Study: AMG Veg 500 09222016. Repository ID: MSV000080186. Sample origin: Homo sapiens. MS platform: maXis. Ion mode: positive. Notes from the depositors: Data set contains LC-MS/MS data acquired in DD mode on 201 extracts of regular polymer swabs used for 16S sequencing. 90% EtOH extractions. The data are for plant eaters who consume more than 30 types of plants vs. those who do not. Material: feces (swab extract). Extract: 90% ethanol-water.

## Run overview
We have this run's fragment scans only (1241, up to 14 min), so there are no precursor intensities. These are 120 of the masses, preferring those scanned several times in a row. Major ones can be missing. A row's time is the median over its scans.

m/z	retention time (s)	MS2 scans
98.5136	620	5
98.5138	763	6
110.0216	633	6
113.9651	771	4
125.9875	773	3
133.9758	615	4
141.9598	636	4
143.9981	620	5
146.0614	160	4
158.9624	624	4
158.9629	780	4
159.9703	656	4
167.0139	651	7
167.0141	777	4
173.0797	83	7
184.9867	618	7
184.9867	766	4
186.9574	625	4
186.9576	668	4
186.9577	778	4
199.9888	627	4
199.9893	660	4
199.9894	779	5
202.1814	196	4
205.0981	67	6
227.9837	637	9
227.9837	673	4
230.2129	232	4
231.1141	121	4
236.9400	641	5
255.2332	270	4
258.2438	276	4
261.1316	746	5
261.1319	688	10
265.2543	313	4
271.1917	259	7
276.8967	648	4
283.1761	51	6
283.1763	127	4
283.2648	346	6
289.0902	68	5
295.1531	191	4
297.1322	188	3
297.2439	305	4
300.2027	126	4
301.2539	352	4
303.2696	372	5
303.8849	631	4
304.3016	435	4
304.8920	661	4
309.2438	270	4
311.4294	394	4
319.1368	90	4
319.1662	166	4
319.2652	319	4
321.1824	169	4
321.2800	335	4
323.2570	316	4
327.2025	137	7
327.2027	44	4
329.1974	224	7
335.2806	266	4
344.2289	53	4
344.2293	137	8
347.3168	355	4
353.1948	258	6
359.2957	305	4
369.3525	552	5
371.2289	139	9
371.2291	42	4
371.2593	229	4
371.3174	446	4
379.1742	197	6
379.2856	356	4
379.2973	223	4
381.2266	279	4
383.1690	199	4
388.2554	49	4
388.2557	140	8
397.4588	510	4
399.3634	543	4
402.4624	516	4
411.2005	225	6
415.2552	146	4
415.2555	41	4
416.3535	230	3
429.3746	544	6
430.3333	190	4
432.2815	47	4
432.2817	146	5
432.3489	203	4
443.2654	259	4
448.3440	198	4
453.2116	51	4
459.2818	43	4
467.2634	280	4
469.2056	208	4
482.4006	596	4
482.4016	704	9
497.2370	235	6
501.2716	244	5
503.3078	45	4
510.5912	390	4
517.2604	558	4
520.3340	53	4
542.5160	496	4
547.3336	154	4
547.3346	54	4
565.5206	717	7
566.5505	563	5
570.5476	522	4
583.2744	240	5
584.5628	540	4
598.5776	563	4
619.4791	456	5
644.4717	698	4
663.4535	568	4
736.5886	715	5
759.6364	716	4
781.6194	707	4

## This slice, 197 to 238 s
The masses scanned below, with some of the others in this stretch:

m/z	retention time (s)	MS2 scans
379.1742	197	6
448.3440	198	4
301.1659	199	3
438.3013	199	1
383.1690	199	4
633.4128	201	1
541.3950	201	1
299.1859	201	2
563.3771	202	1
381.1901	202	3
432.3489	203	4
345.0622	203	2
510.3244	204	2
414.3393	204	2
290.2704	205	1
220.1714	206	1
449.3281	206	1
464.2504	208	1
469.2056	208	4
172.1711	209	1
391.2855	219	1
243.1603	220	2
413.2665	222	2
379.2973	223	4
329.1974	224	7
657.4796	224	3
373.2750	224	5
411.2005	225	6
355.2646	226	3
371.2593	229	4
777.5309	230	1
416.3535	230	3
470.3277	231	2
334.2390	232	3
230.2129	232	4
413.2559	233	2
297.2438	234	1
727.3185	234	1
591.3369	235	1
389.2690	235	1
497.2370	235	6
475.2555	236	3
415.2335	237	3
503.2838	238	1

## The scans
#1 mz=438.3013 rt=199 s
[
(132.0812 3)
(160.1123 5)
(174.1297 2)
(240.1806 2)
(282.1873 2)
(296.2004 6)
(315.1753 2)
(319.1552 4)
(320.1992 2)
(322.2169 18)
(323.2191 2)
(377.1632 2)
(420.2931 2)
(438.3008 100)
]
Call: Ion formula probably C28H40NO3+. This scan alone may not settle the call. Estimated probability 0.75.
Peak assignments:
  438.3008: precursor
  420.2931: C28H38NO2+ (loss of H2O)
  322.2169: C22H28NO+
  282.1873: C19H24NO+
  174.1297: C12H16N+
  160.1123: C11H14N+
  132.0812: C9H10N+

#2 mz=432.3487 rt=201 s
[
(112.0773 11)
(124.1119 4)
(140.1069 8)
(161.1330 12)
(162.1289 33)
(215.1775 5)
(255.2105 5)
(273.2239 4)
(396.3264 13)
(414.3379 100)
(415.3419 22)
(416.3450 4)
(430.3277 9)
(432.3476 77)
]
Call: Tentatively CC1CNC2C(C)C3C(CC4C5CCC6CC(O)CCC6(C)C5CCC43C)OC2(O)C1 or a related isomer (C27H45NO3, [M+H]+). This scan alone may not settle the call. Estimated probability 0.50.
Peak assignments:
  432.3476: precursor
  414.3379: C27H44NO2+ (loss of H2O)
  273.2239: C19H29O+
  162.1289: C11H16N+
  161.1330: C12H17+
  140.1069: C8H14NO+
  112.0773: C6H10NO+
Structure candidates for C27H45NO3 [M+H]+, most likely first:
  0.32 CC1CNC2C(C)C3C(CC4C5CCC6CC(O)CCC6(C)C5CCC43C)OC2(O)C1
  0.05 CC1CNC2(CC1O)OC1CC3C4CCC5CC(O)CCC5(C)C4CCC3(C)C1C2C
  0.03 Peimine, CC1CCC2N(C1)CC1C3CC4C(CC(O)C5CC(O)CCC54C)C3CCC1C2(C)O
  0.60 other

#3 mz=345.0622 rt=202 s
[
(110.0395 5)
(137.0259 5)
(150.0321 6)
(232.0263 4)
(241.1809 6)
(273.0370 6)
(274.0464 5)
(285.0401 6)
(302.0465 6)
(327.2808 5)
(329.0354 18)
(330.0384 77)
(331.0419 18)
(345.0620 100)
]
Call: Ion C17H13O8+, likely [M+H]+ of C17H12O8; structure open. Estimated probability 0.82. Likely class: Flavonoids.
Peak assignments:
  345.0620: precursor
  330.0384: C16H10O8+•
  285.0401: C15H9O6+ (loss of C2H4O2)
Structure candidates for C17H12O8 [M+H]+, most likely first:
  0.10 COc1cc2c(=O)oc3c(OC)c(O)cc4c(=O)oc(c1OC)c2c34
  0.04 5,3',4'-Trihydroxy-3-methoxy-6,7-methylenedioxyflavone, COc1c(-c2ccc(O)c(O)c2)oc2cc3c(c(O)c2c1=O)OCO3
  0.86 other

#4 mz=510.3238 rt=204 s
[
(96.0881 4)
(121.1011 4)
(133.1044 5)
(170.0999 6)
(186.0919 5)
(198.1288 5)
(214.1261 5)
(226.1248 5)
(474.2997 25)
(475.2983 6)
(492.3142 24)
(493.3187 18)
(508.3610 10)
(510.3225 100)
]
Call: Ion formula probably C31H44NO5+.

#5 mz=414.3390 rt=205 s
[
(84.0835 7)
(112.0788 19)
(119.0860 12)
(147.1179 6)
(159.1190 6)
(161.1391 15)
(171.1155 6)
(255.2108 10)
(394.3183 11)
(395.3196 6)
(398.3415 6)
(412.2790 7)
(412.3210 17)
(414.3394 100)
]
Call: Ion formula probably C27H44NO2+.

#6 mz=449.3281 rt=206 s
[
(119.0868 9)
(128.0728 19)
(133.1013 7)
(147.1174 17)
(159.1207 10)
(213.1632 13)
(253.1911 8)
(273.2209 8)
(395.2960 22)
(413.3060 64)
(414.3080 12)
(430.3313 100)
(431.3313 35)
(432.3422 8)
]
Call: The ion is C27H45O5+. Some main peaks are unassigned, so the spectrum may be mixed.

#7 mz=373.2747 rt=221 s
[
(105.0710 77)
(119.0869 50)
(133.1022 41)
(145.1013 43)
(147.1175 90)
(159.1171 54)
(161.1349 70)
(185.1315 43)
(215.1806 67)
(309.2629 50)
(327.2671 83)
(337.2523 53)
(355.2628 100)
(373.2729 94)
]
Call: Small ions: 159.1171 C12H15+, 147.1175 C11H15+, 145.1013 C11H13+, 133.1022 C10H13+, 119.0869 C9H11+, 105.0710 C8H9+.

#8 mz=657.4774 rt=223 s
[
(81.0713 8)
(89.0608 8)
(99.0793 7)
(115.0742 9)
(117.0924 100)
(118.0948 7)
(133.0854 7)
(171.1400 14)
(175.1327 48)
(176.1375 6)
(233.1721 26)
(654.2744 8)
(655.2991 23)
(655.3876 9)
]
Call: [M+H]+ of C33H68O12, probably PPG (11), CC(O)COC(C)COC(C)COC(C)COC(C)COC(C)COC(C)COC(C)COC(C)COC(C)COC(C)CO. Estimated probability 0.82.
Peak assignments:
  171.1400: C10H19O2+
  117.0924: C6H13O2+
  89.0608: C4H9O2+ (*COC(C)CO)
  81.0713: C6H9+
Structure candidates for C33H68O12 [M+H]+, most likely first:
  0.82 PPG (11), CC(O)COC(C)COC(C)COC(C)COC(C)COC(C)COC(C)COC(C)COC(C)COC(C)COC(C)CO
  0.18 other

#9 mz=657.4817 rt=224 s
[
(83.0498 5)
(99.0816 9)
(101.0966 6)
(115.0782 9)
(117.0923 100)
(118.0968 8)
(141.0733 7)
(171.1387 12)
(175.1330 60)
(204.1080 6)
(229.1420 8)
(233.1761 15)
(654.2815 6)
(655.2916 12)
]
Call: [M+H]+ of C33H68O12, probably PPG (11), CC(O)COC(C)COC(C)COC(C)COC(C)COC(C)COC(C)COC(C)COC(C)COC(C)COC(C)CO. Estimated probability 0.83.
Peak assignments:
  233.1761: C12H25O4+
  171.1387: C10H19O2+
  117.0923: C6H13O2+
  101.0966: C6H13O+
  99.0816: C6H11O+
  83.0498: C5H7O+
Structure candidates for C33H68O12 [M+H]+, most likely first:
  0.83 PPG (11), CC(O)COC(C)COC(C)COC(C)COC(C)COC(C)COC(C)COC(C)COC(C)COC(C)COC(C)CO
  0.17 other

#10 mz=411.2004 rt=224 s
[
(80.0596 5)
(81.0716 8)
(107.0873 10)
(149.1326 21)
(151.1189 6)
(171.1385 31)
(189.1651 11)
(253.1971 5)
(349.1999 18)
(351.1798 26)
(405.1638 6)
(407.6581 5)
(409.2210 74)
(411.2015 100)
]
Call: Ion C19H32NaO8+, likely [M+Na]+ of C19H32O8; structure open. Estimated probability 0.85.
Peak assignments:
  411.2015: precursor
  351.1798: C17H28NaO6+ (loss of C2H4O2)
  349.1999: C18H30NaO5+ (loss of CH2O3)
  189.1651: C14H21+
  171.1385: C10H19O2+
  149.1326: C11H17+

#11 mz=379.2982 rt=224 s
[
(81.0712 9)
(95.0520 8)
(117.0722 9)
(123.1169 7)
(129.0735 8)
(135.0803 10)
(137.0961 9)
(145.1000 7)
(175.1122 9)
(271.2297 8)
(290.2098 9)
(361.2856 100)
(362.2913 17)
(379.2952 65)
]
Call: Formula candidates: C22H39N2O3+, score 0.68. The first would be C22H38N2O3 as [M+H]+. If C22H39N2O3+: fragment formulas: 361.2856 C22H37N2O2+, 271.2297 C16H31O3+, 175.1122 C12H15O+, 137.0961 C9H13O+, 123.1169 C9H15+, 81.0712 C6H9+.

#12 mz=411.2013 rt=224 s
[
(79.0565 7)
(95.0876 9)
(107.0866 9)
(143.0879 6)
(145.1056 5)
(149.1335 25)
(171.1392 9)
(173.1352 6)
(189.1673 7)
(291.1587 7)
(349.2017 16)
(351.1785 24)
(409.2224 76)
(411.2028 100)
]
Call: Ion C19H32NaO8+, likely [M+Na]+ of C19H32O8; structure open.

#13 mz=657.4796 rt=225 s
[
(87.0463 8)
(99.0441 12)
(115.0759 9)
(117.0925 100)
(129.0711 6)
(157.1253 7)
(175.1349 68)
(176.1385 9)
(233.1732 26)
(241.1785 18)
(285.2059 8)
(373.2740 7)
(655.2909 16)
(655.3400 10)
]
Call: [M+H]+ of C33H68O12, probably PPG (11), CC(O)COC(C)COC(C)COC(C)COC(C)COC(C)COC(C)COC(C)COC(C)COC(C)COC(C)CO. Estimated probability 0.85. Likely class: Organooxygen compounds.
Peak assignments:
  175.1349: C9H19O3+
  129.0711: C10H9+
  117.0925: C6H13O2+
  115.0759: C6H11O2+
  99.0441: C5H7O2+
Structure candidates for C33H68O12 [M+H]+, most likely first:
  0.85 PPG (11), CC(O)COC(C)COC(C)COC(C)COC(C)COC(C)COC(C)COC(C)COC(C)COC(C)COC(C)CO
  0.15 other

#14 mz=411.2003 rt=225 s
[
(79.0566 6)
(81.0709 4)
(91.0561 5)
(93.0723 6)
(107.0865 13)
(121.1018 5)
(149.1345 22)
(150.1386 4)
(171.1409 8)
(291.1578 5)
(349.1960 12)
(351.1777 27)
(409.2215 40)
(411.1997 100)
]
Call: The ion is C19H32NaO8+. This scan alone may not settle the call.

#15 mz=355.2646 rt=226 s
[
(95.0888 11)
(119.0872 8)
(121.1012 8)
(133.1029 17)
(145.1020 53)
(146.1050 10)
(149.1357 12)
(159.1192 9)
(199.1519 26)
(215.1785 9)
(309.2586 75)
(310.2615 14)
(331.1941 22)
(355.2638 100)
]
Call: Ion formula probably C24H35O2+. This scan alone may not settle the call. Estimated probability 0.84.
Peak assignments:
  355.2638: precursor
  309.2586: C23H33+ (loss of CH2O2)
  145.1020: C11H13+
  133.1029: C10H13+
  121.1012: C9H13+
  119.0872: C9H11+
Structure candidates for C24H38O4 [M+H-2H2O]+, most likely first:
  0.15 Apocholic acid, CC(CCC(=O)O)C1CCC2=C3CCC4CC(O)CCC4(C)C3CC(O)C21C
  0.85 other

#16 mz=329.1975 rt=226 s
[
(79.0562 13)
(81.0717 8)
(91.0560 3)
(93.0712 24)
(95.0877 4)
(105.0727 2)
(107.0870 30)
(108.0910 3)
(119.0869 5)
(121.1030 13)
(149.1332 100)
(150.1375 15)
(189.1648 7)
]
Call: Ion C17H29O6+, likely [M+H]+ of C17H28O6; structure open. Estimated probability 0.89.
Peak assignments:
  189.1648: C14H21+
  149.1332: C11H17+
  121.1030: C9H13+
  119.0869: C9H11+
  107.0870: C8H11+
  93.0712: C7H9+

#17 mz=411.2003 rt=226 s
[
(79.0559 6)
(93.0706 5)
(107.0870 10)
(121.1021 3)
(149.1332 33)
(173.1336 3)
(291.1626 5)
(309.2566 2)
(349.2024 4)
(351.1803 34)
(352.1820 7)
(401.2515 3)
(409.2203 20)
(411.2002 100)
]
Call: Ion C19H32NaO8+, likely [M+Na]+ of C19H32O8; structure open. Estimated probability 0.96. Likely class: Carboxylic acids and derivatives.
Peak assignments:
  411.2002: precursor
  351.1803: C17H28NaO6+ (loss of C2H4O2)
  349.2024: C18H30NaO5+ (loss of CH2O3)
  291.1626: C17H23O4+
  173.1336: C13H17+
  149.1332: C11H17+
  121.1021: C9H13+
  107.0870: C8H11+
  93.0706: C7H9+

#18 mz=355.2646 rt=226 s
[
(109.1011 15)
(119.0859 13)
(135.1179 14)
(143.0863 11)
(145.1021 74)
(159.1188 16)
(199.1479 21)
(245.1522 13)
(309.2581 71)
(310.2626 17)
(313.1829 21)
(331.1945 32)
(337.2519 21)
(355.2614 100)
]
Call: Small ions: 159.1188 C12H15+, 145.1021 C11H13+, 143.0863 C11H11+, 135.1179 C10H15+, 119.0859 C9H11+, 109.1011 C8H13+.

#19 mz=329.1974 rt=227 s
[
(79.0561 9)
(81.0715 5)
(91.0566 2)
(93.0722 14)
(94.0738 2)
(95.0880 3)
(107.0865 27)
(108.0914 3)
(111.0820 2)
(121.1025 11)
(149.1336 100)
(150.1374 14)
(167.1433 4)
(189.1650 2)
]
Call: Ion C17H29O6+, likely [M+H]+ of C17H28O6; structure open. This scan alone may not settle the call. Estimated probability 0.88.
Peak assignments:
  149.1336: C11H17+
  121.1025: C9H13+
  107.0865: C8H11+

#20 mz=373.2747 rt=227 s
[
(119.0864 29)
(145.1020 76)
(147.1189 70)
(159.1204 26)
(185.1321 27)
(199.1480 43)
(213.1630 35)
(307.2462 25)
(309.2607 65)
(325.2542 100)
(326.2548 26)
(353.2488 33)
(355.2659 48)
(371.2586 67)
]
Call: The ion is C24H37O3+.

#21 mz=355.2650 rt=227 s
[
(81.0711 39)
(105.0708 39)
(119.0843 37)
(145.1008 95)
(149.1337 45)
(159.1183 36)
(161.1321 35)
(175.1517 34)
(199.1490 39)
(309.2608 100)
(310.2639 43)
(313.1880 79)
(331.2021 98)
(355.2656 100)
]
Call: The ion is C24H35O2+.

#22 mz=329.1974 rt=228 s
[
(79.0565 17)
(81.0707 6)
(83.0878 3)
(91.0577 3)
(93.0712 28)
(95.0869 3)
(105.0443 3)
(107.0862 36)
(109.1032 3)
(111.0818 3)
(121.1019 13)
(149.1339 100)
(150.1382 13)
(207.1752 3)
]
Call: Ion C17H29O6+, likely [M+H]+ of C17H28O6; structure open. Estimated probability 0.89. Likely class: Carboxylic acids and derivatives.
Peak assignments:
  149.1339: C11H17+
  121.1019: C9H13+
  107.0862: C8H11+
  93.0712: C7H9+
  81.0707: C6H9+

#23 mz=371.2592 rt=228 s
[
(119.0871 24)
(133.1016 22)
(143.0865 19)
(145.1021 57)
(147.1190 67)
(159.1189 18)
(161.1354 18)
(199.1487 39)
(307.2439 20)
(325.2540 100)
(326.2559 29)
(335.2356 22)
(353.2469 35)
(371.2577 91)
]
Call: Mass differences fit CH2O2 to 325.2540, CH2O2 + H2O to 307.2439. Small ions: 145.1021 C11H13+, 143.0865 C11H11+, 133.1016 C10H13+, 119.0871 C9H11+.

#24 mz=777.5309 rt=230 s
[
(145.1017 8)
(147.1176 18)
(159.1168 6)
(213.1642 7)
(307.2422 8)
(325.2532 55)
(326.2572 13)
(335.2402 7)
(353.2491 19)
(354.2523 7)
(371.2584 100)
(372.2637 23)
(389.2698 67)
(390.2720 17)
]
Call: The ion is C48H73O8+. Estimated probability 1.00. Likely class: Steroids and steroid derivatives.
Peak assignments:
  389.2698: C24H37O4+
  353.2491: C24H33O2+
  335.2402: C24H31O+
  325.2532: C23H33O+
  213.1642: C16H21+
  147.1176: C11H15+
  145.1017: C11H13+

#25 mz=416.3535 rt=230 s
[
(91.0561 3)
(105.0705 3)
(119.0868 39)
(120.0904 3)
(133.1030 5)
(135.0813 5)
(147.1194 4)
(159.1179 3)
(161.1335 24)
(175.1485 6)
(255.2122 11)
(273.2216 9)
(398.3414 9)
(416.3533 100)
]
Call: C27H45NO2, [M+H]+: Tomatidine or an isomer (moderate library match). CC1CCC2(NC1)OC1CC3C4CCC5CC(O)CCC5(C)C4CCC3(C)C1C2C. (Steroids and steroid derivatives).
Peak assignments:
  416.3533: precursor
  273.2216: C19H29O+
  255.2122: C19H27+
  175.1485: C13H19+
  161.1335: C12H17+
  159.1179: C12H15+
  133.1030: C10H13+
  119.0868: C9H11+
  105.0705: C8H9+

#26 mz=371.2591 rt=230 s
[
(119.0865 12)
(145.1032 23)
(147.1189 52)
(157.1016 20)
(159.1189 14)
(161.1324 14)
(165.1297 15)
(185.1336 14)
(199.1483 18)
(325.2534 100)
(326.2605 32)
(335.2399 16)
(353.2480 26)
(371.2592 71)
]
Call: The ion is C24H35O3+. Estimated probability 1.00. Likely class: Steroids and steroid derivatives.
Peak assignments:
  371.2592: precursor
  353.2480: C24H33O2+ (loss of H2O)
  335.2399: C24H31O+ (loss of 2 H2O)
  325.2534: C23H33O+ (loss of CH2O2)
  199.1483: C15H19+
  185.1336: C14H17+
  157.1016: C12H13+
  119.0865: C9H11+
Structure candidates for C24H34O3 [M+H]+, most likely first:
  0.10 CC(CCC(=O)O)C1CCC2C3C=CC4C=CCCC4(C)C3CC(=O)C12C (in silico)
  0.04 3-Oxo-5beta-chola-8(14),11-dien-24-oic Acid, CC(CCC(=O)O)C1CCC2=C3CCC4CC(=O)CCC4(C)C3C=CC21C
  0.86 other

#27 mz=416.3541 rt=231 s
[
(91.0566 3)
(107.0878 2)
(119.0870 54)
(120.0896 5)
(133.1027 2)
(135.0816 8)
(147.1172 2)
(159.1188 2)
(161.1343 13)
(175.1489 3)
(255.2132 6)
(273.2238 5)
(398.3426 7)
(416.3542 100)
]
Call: Likely Tomatidine, CC1CCC2(NC1)OC1CC3C4CCC5CC(O)CCC5(C)C4CCC3(C)C1C2C or a close isomer (C27H45NO2, [M+H]+). Estimated probability 0.82. Likely class: Steroids and steroid derivatives.
Peak assignments:
  416.3542: precursor
  398.3426: C27H44NO+ (loss of H2O)
  273.2238: C19H29O+
  255.2132: C19H27+
  175.1489: C13H19+
  161.1343: C12H17+
  159.1188: C12H15+
  147.1172: C11H15+
  135.0816: C9H11O+
  119.0870: C9H11+
Structure candidates for C27H45NO2 [M+H]+, most likely first:
  0.48 Tomatidine, CC1CCC2(NC1)OC1CC3C4CCC5CC(O)CCC5(C)C4CCC3(C)C1C2C
  0.06 CC1=C(CCC(C)CN)OC2CC3C4CCC5CC(O)CCC5(C)C4CCC3(C)C12
  0.46 other

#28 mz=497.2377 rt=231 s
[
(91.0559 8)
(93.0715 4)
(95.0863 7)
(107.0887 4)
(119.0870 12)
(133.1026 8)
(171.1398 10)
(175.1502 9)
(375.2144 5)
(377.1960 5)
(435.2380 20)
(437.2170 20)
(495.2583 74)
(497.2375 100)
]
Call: Ion formula probably C23H38NaO10+.

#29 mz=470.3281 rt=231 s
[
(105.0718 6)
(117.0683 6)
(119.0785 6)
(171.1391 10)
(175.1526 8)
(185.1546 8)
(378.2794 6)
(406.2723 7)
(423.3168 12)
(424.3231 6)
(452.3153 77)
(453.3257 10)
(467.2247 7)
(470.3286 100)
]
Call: Ion formula probably C29H44NO4+.

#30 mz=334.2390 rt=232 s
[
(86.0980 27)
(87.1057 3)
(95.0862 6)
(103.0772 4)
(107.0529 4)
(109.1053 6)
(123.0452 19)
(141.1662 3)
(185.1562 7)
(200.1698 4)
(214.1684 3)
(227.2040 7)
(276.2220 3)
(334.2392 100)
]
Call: The ion is C20H32NO3+. Estimated probability 0.95.
Peak assignments:
  334.2392: precursor
  123.0452: C7H7O2+
  95.0862: C7H11+
  86.0980: C5H12N+

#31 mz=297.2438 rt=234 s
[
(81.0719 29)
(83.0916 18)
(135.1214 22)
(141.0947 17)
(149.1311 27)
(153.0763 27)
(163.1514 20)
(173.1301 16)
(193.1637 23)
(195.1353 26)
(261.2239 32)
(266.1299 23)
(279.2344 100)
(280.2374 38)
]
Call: The ion is C18H33O3+.

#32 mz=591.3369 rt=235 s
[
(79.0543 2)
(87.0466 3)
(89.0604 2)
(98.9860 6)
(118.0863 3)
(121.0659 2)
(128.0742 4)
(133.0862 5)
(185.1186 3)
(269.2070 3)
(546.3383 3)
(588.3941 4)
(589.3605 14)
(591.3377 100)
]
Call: Small ions: 121.0659 C8H9O+, 118.0863 C5H12NO2+, 89.0604 C4H9O2+, 79.0543 C6H7+. Often a marker: 89.0604 (polyethylene glycol unit); isomers are possible.

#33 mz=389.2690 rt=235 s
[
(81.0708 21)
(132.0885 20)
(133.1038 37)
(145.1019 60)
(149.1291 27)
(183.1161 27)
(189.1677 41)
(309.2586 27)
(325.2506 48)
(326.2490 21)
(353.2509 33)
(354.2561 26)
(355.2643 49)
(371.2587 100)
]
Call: The ion is C24H37O4+.

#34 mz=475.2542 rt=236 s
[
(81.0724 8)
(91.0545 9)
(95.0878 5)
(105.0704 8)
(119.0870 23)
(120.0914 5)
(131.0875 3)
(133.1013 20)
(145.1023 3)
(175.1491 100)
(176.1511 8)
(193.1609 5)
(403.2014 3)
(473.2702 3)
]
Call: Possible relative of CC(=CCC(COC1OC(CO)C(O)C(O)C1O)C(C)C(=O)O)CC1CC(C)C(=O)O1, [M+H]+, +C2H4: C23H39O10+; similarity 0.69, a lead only. Small ions: 133.1013 C10H13+, 119.0870 C9H11+, 105.0704 C8H9+, 91.0545 C7H7+.

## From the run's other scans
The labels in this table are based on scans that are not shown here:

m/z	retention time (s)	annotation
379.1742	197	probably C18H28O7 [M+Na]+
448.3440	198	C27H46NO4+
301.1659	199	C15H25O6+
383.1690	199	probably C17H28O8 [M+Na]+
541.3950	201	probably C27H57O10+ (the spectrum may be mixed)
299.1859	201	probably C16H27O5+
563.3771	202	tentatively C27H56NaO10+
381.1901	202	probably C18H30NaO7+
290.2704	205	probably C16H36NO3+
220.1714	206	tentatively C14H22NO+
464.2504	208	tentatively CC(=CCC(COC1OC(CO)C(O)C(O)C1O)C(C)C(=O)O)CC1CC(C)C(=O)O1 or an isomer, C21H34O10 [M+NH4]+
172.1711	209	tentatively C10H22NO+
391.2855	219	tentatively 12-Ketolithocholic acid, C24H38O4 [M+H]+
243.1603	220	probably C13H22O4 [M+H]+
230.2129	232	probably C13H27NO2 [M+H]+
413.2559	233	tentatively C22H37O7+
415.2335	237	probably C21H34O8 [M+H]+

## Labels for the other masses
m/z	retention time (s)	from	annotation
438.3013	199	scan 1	tentatively C28H40NO3+
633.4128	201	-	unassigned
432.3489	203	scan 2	tentatively CC1CNC2C(C)C3C(CC4C5CCC6CC(O)CCC6(C)C5CCC43C)OC2(O)C1 or an isomer, C27H45NO3 [M+H]+
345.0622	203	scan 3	probably C17H12O8 [M+H]+
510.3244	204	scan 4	tentatively C31H44NO5+
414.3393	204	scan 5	tentatively C27H44NO2+
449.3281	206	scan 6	probably C27H45O5+ (the spectrum may be mixed)
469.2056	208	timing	probably [M+Na]+ of the molecule that gives 464.2504 (C21H34O10)
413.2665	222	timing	probably [M+Na]+ of the molecule that gives 391.2855 (tentatively 12-Ketolithocholic acid)
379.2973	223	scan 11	unassigned
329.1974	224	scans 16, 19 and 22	probably C17H28O6 [M+H]+
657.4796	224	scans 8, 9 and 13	likely PPG (11), C33H68O12 [M+H]+, usually a lab contaminant
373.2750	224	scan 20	probably C24H37O3+
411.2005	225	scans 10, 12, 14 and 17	probably C19H32O8 [M+Na]+
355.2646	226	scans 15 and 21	tentatively C24H35O2+
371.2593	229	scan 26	C24H35O3+
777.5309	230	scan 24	C48H73O8+
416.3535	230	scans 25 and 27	likely Tomatidine or an isomer, C27H45NO2 [M+H]+
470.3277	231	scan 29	tentatively C29H44NO4+
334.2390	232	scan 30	C20H32NO3+
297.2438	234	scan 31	probably C18H33O3+
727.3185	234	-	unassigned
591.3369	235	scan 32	unassigned
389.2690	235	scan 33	probably C24H37O4+
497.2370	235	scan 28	tentatively C23H38NaO10+
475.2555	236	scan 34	unassigned
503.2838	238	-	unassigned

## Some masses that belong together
- At 208 s, 2 masses probably come from one molecule, tentatively CC(=CCC(COC1OC(CO)C(O)C(O)C1O)C(C)C(=O)O)CC1CC(C)C(=O)O1 or an isomer (C21H34O10): 464.2504 [M+NH4]+ and 469.2056 [M+Na]+.
- At 219 s, 2 masses probably come from one molecule, tentatively 12-Ketolithocholic acid (C24H38O4): 391.2855 [M+H]+ and 413.2665 [M+Na]+.